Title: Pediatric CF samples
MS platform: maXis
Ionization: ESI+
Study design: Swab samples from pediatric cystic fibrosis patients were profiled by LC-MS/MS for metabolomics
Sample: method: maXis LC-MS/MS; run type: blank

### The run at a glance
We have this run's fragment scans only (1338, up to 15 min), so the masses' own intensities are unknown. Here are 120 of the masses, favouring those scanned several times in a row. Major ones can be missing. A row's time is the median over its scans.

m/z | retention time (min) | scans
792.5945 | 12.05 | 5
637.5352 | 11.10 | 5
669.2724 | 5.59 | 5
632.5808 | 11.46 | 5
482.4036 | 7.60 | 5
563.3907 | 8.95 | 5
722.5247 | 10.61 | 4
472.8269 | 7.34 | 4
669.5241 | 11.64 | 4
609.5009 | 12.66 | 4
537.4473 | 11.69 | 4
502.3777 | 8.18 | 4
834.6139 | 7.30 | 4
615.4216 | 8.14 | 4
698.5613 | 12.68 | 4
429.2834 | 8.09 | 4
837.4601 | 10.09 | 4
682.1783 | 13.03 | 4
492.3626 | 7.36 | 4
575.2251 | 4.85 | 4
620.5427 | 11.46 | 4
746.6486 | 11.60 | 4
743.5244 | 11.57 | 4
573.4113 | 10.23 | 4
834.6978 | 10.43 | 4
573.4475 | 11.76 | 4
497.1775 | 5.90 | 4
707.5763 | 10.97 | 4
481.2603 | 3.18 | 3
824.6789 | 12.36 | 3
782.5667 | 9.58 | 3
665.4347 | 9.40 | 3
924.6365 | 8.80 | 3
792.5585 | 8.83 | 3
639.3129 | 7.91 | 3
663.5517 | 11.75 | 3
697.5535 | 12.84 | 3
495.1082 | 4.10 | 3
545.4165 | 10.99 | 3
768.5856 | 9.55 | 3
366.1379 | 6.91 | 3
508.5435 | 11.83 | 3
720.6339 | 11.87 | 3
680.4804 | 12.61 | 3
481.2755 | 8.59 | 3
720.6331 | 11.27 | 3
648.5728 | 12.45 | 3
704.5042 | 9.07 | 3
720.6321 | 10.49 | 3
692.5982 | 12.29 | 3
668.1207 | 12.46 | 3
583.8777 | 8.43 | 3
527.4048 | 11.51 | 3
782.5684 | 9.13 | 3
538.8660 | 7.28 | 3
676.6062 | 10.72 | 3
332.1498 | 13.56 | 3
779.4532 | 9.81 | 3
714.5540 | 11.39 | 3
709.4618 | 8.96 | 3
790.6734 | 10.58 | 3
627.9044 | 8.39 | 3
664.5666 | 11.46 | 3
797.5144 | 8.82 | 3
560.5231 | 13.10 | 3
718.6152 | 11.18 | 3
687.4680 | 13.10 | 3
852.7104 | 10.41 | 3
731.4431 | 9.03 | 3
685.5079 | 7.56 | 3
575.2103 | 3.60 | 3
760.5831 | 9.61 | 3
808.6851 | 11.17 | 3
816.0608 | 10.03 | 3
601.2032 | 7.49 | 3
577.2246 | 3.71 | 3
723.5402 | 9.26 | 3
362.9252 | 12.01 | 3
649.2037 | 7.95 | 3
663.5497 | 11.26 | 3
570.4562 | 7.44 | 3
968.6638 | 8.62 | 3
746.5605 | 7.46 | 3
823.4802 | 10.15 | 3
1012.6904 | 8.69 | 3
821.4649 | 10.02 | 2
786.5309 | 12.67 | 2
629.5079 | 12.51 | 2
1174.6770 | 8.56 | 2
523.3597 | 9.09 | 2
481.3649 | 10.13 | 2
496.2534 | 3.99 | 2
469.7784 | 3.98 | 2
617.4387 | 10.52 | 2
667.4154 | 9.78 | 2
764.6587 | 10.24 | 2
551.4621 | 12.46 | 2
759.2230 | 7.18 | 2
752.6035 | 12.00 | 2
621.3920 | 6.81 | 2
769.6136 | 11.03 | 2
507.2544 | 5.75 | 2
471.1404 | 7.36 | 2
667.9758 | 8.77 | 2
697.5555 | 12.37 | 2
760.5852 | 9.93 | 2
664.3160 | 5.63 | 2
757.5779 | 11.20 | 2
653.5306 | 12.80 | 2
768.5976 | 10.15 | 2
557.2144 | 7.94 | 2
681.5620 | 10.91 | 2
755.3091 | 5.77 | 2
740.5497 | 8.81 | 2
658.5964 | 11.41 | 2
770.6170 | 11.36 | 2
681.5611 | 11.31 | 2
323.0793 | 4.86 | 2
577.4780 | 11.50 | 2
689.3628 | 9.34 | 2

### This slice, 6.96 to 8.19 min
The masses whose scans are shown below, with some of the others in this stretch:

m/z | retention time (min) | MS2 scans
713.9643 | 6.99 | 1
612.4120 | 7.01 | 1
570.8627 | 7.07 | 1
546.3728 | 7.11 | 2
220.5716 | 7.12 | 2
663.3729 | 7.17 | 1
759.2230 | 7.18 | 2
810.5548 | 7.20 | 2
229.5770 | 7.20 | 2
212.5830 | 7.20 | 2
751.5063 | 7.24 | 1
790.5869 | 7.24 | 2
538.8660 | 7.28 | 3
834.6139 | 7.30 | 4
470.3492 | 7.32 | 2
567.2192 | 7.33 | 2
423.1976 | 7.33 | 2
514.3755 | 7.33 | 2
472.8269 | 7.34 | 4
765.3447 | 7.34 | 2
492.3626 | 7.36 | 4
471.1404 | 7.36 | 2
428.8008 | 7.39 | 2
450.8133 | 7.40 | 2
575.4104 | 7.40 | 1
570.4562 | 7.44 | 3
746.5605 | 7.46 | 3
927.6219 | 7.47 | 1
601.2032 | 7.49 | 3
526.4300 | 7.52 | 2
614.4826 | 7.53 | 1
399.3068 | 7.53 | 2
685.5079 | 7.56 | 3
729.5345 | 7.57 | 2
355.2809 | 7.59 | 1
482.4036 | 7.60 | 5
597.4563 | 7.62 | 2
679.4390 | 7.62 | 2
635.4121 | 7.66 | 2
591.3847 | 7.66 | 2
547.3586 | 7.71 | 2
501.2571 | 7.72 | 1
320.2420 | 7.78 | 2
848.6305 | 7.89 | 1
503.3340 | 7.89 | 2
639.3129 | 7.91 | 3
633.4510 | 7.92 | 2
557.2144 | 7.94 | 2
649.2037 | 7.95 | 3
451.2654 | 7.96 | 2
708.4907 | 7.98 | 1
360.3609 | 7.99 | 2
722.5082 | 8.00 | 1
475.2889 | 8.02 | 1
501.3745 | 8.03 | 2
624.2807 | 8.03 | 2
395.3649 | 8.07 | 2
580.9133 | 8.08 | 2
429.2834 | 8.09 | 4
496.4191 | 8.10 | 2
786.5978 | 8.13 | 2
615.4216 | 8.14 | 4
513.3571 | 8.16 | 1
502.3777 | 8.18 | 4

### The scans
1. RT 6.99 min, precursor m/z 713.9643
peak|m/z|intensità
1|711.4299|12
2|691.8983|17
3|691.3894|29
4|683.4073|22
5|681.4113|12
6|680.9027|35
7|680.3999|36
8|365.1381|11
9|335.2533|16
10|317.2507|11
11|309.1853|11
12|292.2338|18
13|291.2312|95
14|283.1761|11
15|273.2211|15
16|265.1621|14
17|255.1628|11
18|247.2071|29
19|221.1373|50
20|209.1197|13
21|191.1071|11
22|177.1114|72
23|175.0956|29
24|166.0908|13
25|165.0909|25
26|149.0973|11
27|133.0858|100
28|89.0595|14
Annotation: By mass alone: 133.0858 C6H13O3+, 89.0595 C4H9O2+. Commonly read as 133.0858 (polyethylene glycol unit), though other structures fit. No confident formula. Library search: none.

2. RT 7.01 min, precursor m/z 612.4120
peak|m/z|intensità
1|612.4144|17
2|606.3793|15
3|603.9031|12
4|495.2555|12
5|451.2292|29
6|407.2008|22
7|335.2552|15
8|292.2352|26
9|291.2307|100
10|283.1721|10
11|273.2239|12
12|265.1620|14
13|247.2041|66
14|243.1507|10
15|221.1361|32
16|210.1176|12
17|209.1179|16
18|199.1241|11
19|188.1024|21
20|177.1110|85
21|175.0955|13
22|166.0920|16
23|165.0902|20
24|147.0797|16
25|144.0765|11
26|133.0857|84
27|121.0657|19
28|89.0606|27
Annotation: By mass alone: 133.0857 C6H13O3+. Commonly read as 133.0857 (polyethylene glycol unit), though other structures fit. No confident formula. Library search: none.

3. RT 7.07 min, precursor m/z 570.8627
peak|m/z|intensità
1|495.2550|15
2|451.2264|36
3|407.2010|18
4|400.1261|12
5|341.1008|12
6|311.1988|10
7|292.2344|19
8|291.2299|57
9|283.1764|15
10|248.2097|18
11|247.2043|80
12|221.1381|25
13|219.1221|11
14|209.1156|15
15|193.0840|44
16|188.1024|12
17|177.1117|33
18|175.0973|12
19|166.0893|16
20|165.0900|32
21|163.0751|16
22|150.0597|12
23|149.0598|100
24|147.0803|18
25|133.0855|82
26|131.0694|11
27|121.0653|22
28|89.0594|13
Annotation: By mass alone: 133.0855 C6H13O3+, 89.0594 C4H9O2+. Commonly read as 133.0855 (polyethylene glycol unit), though other structures fit. No confident formula. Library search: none.

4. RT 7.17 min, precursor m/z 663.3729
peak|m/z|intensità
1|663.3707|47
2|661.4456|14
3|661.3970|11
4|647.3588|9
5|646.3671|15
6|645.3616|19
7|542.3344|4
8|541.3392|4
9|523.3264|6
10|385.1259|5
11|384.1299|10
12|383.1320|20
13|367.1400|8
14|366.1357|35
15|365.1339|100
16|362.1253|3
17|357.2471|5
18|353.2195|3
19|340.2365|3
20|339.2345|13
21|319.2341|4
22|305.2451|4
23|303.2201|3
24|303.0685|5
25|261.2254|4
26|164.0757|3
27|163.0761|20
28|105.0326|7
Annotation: Formula C40H49F3N2O3 ([M+H]+), rings plus double bonds: 16. No structure assigned.
Peak formulas, by exact mass: 663.3707: C40H50F3N2O3+ (precursor); 645.3616: C40H48F3N2O2+ (H2O lost); 523.3264: C33H42F3N2+; 163.0761: C7H12FO3+; 105.0326: C7H5O+

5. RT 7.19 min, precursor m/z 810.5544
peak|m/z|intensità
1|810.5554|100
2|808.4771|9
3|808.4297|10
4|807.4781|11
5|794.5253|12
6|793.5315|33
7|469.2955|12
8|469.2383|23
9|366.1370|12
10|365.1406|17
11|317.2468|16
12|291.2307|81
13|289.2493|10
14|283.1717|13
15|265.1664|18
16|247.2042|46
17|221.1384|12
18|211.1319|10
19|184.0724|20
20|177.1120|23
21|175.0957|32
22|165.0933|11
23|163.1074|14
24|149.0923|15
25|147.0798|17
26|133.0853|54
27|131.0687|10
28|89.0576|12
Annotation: Ion formula probably C41H80NO14+. Confidence 0.74.
Peak formulas, by exact mass: 810.5554: C41H80NO14+ (precursor); 794.5253: C40H76NO14+ (CH4 lost); 793.5315: C41H77O14+ (NH3 lost); 366.1370: C14H24NO10+; 317.2468: C21H33O2+; 291.2307: C19H31O2+; 265.1664: C15H23NO3+•; 247.2042: C17H27O+; 221.1384: C10H21O5+; 211.1319: C12H19O3+; 177.1120: C8H17O4+; 175.0957: C8H15O4+; 147.0798: C10H11O+; 133.0853: C6H13O3+

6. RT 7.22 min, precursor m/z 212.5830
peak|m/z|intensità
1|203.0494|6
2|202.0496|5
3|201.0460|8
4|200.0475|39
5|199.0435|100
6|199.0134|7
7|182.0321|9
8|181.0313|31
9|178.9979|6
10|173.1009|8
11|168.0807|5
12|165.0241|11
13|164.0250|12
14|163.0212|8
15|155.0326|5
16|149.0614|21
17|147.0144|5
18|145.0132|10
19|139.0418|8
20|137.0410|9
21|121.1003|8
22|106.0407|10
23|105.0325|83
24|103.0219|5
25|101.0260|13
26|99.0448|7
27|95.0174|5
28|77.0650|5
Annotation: No confident formula. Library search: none.

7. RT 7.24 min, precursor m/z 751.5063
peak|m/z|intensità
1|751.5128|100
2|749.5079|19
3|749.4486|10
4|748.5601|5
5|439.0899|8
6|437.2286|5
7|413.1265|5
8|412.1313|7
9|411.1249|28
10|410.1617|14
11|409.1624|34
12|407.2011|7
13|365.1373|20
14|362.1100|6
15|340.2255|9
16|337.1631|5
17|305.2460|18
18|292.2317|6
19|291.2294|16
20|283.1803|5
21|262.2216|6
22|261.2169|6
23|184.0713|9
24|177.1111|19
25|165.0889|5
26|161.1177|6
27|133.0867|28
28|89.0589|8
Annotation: By mass alone: 89.0589 C4H9O2+. Commonly read as 89.0589 (polyethylene glycol unit), though other structures fit. No confident formula. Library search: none.

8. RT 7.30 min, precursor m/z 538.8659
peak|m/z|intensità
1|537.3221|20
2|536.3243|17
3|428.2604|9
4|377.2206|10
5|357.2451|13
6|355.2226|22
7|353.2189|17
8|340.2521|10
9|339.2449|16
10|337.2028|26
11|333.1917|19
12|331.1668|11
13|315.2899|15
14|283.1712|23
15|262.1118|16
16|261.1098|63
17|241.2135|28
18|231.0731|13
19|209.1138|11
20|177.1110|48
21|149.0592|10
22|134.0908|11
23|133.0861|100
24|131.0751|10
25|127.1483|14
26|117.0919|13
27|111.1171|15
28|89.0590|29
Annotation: By mass alone: 133.0861 C6H13O3+, 127.1483 C9H19+, 111.1171 C8H15+, 89.0590 C4H9O2+. Commonly read as 133.0861 (polyethylene glycol unit), 89.0590 (polyethylene glycol unit), though other structures fit. No confident formula. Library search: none.

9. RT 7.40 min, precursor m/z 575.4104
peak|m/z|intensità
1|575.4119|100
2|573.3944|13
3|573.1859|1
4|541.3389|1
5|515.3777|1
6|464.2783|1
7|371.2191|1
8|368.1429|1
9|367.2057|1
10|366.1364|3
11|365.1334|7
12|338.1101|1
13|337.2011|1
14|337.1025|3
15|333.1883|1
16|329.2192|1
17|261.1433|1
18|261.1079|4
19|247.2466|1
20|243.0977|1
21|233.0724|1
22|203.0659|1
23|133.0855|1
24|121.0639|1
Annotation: Ion formula probably C29H60NaO9+. This ion alone may not settle the call.

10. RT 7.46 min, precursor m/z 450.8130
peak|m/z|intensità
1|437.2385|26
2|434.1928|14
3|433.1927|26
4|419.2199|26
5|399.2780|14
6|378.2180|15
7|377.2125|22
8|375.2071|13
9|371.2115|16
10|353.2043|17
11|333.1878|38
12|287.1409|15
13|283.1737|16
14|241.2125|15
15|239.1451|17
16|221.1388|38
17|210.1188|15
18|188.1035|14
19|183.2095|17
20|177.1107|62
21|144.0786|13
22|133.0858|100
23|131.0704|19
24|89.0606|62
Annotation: By mass alone: 133.0858 C6H13O3+, 131.0704 C6H11O3+. Commonly read as 133.0858 (polyethylene glycol unit), though other structures fit. No confident formula. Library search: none.

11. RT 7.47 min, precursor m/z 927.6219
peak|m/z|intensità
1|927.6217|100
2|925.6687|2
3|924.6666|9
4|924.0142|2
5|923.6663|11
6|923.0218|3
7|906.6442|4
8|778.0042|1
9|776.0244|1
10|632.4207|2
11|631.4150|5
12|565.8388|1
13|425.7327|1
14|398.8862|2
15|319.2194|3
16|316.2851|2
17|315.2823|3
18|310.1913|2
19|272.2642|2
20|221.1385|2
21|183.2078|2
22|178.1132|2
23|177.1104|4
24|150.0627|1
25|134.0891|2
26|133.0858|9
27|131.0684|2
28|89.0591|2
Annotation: By mass alone: 133.0858 C6H13O3+, 89.0591 C4H9O2+. Commonly read as 133.0858 (polyethylene glycol unit), 89.0591 (polyethylene glycol unit), though other structures fit. No confident formula. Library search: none.

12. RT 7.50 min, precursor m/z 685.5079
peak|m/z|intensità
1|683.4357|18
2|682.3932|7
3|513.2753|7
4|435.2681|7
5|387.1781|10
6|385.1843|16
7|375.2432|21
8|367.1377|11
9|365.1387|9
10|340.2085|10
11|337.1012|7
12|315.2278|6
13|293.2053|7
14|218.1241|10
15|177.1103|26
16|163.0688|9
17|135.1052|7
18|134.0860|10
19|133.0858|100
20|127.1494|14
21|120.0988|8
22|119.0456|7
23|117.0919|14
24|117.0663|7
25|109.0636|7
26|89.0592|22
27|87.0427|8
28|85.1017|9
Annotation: Ion formula probably C35H73O12+. A better scan would help confirm this.

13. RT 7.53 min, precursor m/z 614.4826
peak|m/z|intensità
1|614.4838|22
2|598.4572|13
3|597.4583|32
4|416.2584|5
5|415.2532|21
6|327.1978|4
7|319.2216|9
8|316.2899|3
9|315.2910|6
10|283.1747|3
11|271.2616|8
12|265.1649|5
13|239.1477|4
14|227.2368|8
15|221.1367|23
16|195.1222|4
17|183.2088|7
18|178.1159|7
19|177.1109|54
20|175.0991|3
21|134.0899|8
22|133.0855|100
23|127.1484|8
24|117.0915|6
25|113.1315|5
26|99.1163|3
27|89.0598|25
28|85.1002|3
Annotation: [M+NH4]+ of C31H64O10; a weak lead is CCCCCCCCCCCCCOCCOCCOCCOCCOCCOCCOCCOCCOCCO or something close to it. Confidence 0.51.
Chance of each structure for C31H64O10 [M+NH4]+: CCCCCCCCCCCCCOCCOCCOCCOCCOCCOCCOCCOCCOCCO, p=37%; CC(C)CCCCCCCCCCOCCOCCOCCOCCOCCOCCOCCOCCOCCO, p=6%; CCCCCCCCCCC(C)COCCOCCOCCOCCOCCOCCOCCOCCOCCO, p=4%; something else, p=53%
Peak formulas, by exact mass: 614.4838: C31H68NO10+ (precursor); 597.4583: C31H65O10+ (NH3 lost); 415.2532: C18H39O10+; 271.2616: C17H35O2+; 265.1649: C12H25O6+; 227.2368: C15H31O+; 221.1367: C10H21O5+; 195.1222: C8H19O5+; 177.1109: C8H17O4+; 133.0855: C6H13O3+; 127.1484: C9H19+; 117.0915: C6H13O2+; 113.1315: C8H17+; 89.0598: C4H9O2+

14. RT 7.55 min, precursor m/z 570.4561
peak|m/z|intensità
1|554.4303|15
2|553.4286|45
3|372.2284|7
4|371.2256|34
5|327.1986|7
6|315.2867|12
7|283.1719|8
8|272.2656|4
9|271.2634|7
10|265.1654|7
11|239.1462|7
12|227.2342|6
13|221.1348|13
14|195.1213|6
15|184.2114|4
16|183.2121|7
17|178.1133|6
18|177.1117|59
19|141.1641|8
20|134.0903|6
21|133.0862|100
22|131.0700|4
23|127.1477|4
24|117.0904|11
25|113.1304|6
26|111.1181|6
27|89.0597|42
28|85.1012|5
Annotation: Ion C29H64NO9+, likely [M+NH4]+ of C29H60O9; structure open. Confidence 0.93. Likely class: Organooxygen compounds.
Chance of each structure for C29H60O9 [M+NH4]+: CCCCCCCCCCCCCOCCOCCOCCOCCOCCOCCOCCOCCO, p=33%; CC(C)CCCCCCCCCCOCCOCCOCCOCCOCCOCCOCCOCCO, p=7%; something else, p=60%
Peak formulas, by exact mass: 553.4286: C29H61O9+ (NH3 lost); 371.2256: C16H35O9+; 327.1986: C14H31O8+; 271.2634: C17H35O2+; 195.1213: C8H19O5+; 177.1117: C8H17O4+; 141.1641: C10H21+; 133.0862: C6H13O3+; 127.1477: C9H19+; 117.0904: C6H13O2+; 89.0597: C4H9O2+; 85.1012: C6H13+

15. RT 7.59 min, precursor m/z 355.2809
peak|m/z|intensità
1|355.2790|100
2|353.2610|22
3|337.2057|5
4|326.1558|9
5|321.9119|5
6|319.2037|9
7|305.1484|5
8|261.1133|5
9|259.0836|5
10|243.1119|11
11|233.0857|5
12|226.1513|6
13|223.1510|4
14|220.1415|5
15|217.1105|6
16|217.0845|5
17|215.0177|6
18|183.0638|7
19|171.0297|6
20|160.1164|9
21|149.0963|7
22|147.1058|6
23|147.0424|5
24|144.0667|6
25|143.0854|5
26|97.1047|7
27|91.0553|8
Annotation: By mass alone: 149.0963 C10H13O+, 143.0854 C11H11+. No confident formula. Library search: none.

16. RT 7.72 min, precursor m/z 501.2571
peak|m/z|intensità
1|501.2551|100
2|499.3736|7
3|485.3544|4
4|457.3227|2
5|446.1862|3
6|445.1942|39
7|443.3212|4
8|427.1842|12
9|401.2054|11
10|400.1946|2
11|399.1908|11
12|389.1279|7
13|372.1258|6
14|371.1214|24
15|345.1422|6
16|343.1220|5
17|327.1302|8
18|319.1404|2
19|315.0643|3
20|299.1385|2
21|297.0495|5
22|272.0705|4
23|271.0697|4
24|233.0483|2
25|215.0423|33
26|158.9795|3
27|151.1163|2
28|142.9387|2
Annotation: Neutral losses: C4H8 to 445.1942. Candidate ion formulas, none certain: C27H37N2O7+ 0.16. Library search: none.

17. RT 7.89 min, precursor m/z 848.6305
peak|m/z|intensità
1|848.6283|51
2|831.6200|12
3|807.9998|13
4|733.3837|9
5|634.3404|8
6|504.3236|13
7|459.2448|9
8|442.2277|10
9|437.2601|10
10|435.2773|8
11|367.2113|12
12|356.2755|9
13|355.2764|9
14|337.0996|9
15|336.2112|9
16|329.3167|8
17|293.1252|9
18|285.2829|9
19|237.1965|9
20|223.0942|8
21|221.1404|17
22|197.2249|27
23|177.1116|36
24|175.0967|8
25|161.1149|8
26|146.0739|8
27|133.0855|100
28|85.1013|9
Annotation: By mass alone: 133.0855 C6H13O3+, 85.1013 C6H13+. Commonly read as 133.0855 (polyethylene glycol unit), though other structures fit. No confident formula. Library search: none.

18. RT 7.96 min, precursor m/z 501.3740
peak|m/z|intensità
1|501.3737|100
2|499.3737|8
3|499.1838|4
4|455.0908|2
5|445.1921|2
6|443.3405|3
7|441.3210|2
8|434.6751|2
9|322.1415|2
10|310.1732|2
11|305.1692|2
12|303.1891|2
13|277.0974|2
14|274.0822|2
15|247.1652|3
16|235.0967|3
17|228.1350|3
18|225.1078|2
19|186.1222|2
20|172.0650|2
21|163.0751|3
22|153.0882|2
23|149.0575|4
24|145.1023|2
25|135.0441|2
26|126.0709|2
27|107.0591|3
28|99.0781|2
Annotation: Ion formula probably C26H54NaO7+. This ion alone may not settle the call.

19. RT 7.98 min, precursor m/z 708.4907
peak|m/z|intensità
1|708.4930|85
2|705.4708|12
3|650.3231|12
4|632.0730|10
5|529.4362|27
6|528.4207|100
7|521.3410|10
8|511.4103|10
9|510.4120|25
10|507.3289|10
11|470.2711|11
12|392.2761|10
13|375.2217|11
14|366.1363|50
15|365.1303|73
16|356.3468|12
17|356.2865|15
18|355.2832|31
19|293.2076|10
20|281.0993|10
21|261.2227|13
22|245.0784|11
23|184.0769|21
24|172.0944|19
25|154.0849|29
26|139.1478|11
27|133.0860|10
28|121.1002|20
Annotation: By mass alone: 139.1478 C10H19+, 133.0860 C6H13O3+, 121.1002 C9H13+. No confident formula. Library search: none.

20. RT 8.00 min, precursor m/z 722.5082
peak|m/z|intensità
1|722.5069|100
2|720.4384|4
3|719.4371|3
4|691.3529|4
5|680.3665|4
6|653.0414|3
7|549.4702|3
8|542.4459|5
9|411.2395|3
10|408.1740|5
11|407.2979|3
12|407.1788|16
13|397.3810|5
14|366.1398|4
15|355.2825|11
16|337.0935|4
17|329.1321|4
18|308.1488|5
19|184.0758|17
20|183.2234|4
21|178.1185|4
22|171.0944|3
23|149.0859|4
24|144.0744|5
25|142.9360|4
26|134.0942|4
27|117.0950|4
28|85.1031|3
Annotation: Ion formula probably C41H73NO7P+.

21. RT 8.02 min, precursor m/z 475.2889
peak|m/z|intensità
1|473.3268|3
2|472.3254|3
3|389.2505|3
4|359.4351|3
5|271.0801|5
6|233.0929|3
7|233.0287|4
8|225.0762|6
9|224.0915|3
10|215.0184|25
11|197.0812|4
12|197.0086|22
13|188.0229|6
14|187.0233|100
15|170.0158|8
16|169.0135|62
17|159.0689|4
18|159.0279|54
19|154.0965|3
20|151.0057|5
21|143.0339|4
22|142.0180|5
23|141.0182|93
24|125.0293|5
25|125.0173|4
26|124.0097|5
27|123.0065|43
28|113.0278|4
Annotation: Ion C24H43O9+, likely [M+H]+ of C24H42O9; structure open. Confidence 0.94.
Chance of each structure for C24H42O9 [M+H]+: CCCCOC(=O)CC(C(=O)OCCCC)C(C(=O)OCCCC)C(O)C(=O)OCCCC (in silico), p=12%; something else, p=88%
Peak formulas, by exact mass: 225.0762: C11H13O5+; 215.0184: C8H7O7+; 197.0812: C10H13O4+; 187.0233: C7H7O6+; 169.0135: C7H5O5+; 159.0279: C6H7O5+; 143.0339: C6H7O4+; 141.0182: C6H5O4+

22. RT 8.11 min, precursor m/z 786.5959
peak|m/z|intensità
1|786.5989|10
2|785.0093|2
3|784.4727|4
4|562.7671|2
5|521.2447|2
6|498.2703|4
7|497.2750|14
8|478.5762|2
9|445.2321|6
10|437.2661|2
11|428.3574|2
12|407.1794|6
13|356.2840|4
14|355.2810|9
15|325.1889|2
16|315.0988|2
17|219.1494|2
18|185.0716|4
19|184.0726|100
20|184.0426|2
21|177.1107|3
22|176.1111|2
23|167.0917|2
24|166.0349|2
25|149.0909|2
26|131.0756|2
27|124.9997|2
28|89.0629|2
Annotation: Level 3: PC 36:2 | C44H84NO8P | [M+H]+.
Peak formulas, by exact mass: 786.5989: C44H85NO8P+ (precursor); 445.2321: C22H38O7P+; 184.0726: C5H15NO4P+

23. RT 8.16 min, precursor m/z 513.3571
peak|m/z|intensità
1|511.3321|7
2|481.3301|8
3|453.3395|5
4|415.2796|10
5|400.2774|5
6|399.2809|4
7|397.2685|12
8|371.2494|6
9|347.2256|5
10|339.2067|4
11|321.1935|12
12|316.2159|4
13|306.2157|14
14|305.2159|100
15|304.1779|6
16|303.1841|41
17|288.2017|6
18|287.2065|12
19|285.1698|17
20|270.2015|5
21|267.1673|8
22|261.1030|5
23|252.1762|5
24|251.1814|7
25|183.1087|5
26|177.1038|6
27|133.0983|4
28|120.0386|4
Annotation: Ion formula probably C32H49O5+. A better scan would help confirm this. Some main peaks are unassigned, so the spectrum may be mixed.

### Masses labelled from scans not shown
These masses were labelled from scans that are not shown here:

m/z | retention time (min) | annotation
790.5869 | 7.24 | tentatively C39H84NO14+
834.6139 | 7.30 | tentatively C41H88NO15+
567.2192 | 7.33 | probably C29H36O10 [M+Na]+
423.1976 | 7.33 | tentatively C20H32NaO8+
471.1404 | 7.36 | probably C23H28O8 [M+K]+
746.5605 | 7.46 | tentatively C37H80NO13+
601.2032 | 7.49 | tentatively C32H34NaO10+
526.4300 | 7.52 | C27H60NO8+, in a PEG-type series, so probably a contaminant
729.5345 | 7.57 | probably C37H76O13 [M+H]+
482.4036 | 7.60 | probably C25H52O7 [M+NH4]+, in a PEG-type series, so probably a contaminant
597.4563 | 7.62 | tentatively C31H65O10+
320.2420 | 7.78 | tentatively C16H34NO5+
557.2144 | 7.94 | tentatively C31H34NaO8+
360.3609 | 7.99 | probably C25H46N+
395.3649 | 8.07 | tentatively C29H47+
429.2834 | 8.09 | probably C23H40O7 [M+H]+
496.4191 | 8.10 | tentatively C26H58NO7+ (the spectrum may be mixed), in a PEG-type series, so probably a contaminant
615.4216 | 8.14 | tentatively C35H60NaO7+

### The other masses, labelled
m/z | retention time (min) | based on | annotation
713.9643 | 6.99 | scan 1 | unknown
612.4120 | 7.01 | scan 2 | unknown
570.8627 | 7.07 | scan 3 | unknown
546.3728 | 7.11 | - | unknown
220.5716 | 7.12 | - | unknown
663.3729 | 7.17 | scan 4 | probably C40H49F3N2O3 [M+H]+
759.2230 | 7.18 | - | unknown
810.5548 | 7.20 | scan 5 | tentatively C41H80NO14+
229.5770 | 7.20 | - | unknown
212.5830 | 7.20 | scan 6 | unknown
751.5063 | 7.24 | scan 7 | unknown
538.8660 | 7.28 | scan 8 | unknown
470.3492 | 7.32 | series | probably an ethoxylated polymer, in a series 44.026 Da apart in neutral mass
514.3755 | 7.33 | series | probably an ethoxylated polymer, in a series 44.026 Da apart in neutral mass
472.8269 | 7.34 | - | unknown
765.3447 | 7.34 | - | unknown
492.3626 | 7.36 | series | probably an ethoxylated polymer, in a series 44.026 Da apart in neutral mass
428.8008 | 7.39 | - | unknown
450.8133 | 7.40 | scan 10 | unknown
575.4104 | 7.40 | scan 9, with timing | probably [M+Na]+ of the molecule that gives 570.4562 (C29H60O9), in a PEG-type series, so probably a contaminant
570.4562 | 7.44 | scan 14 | probably C29H60O9 [M+NH4]+, in a PEG-type series, so probably a contaminant
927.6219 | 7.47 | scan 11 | unknown
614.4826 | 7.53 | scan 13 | tentatively CCCCCCCCCCCCCOCCOCCOCCOCCOCCOCCOCCOCCOCCO or an isomer, C31H64O10 [M+NH4]+, usually a lab contaminant
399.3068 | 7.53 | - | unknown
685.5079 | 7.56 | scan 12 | tentatively C35H73O12+
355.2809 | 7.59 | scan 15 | unknown
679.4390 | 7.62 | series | probably an ethoxylated polymer, in a series 44.026 Da apart in neutral mass
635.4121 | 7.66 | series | probably an ethoxylated polymer, in a series 44.026 Da apart in neutral mass
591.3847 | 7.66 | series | probably an ethoxylated polymer, in a series 44.026 Da apart in neutral mass
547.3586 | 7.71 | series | probably an ethoxylated polymer, in a series 44.026 Da apart in neutral mass
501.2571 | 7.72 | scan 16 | unknown
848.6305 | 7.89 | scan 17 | unknown
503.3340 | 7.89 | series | probably an ethoxylated polymer, in a series 44.026 Da apart in neutral mass
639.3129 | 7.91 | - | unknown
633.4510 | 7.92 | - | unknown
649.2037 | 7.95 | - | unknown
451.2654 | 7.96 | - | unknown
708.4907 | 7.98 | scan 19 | unknown
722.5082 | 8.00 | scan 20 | tentatively C41H73NO7P+
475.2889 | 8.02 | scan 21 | probably C24H42O9 [M+H]+
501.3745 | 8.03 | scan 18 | tentatively C26H54NaO7+
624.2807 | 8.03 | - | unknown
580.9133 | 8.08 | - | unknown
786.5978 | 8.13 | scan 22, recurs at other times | PC 36:2, C44H84NO8P [M+H]+ (perhaps background, or a peak's tail)
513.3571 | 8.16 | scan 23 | tentatively C32H49O5+ (the spectrum may be mixed)
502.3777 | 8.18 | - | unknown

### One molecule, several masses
- At 7.44 min, 2 masses probably come from one molecule, C29H60O9, in a PEG-type series, so probably a contaminant: 570.4562 [M+NH4]+ and 575.4104 [M+Na]+.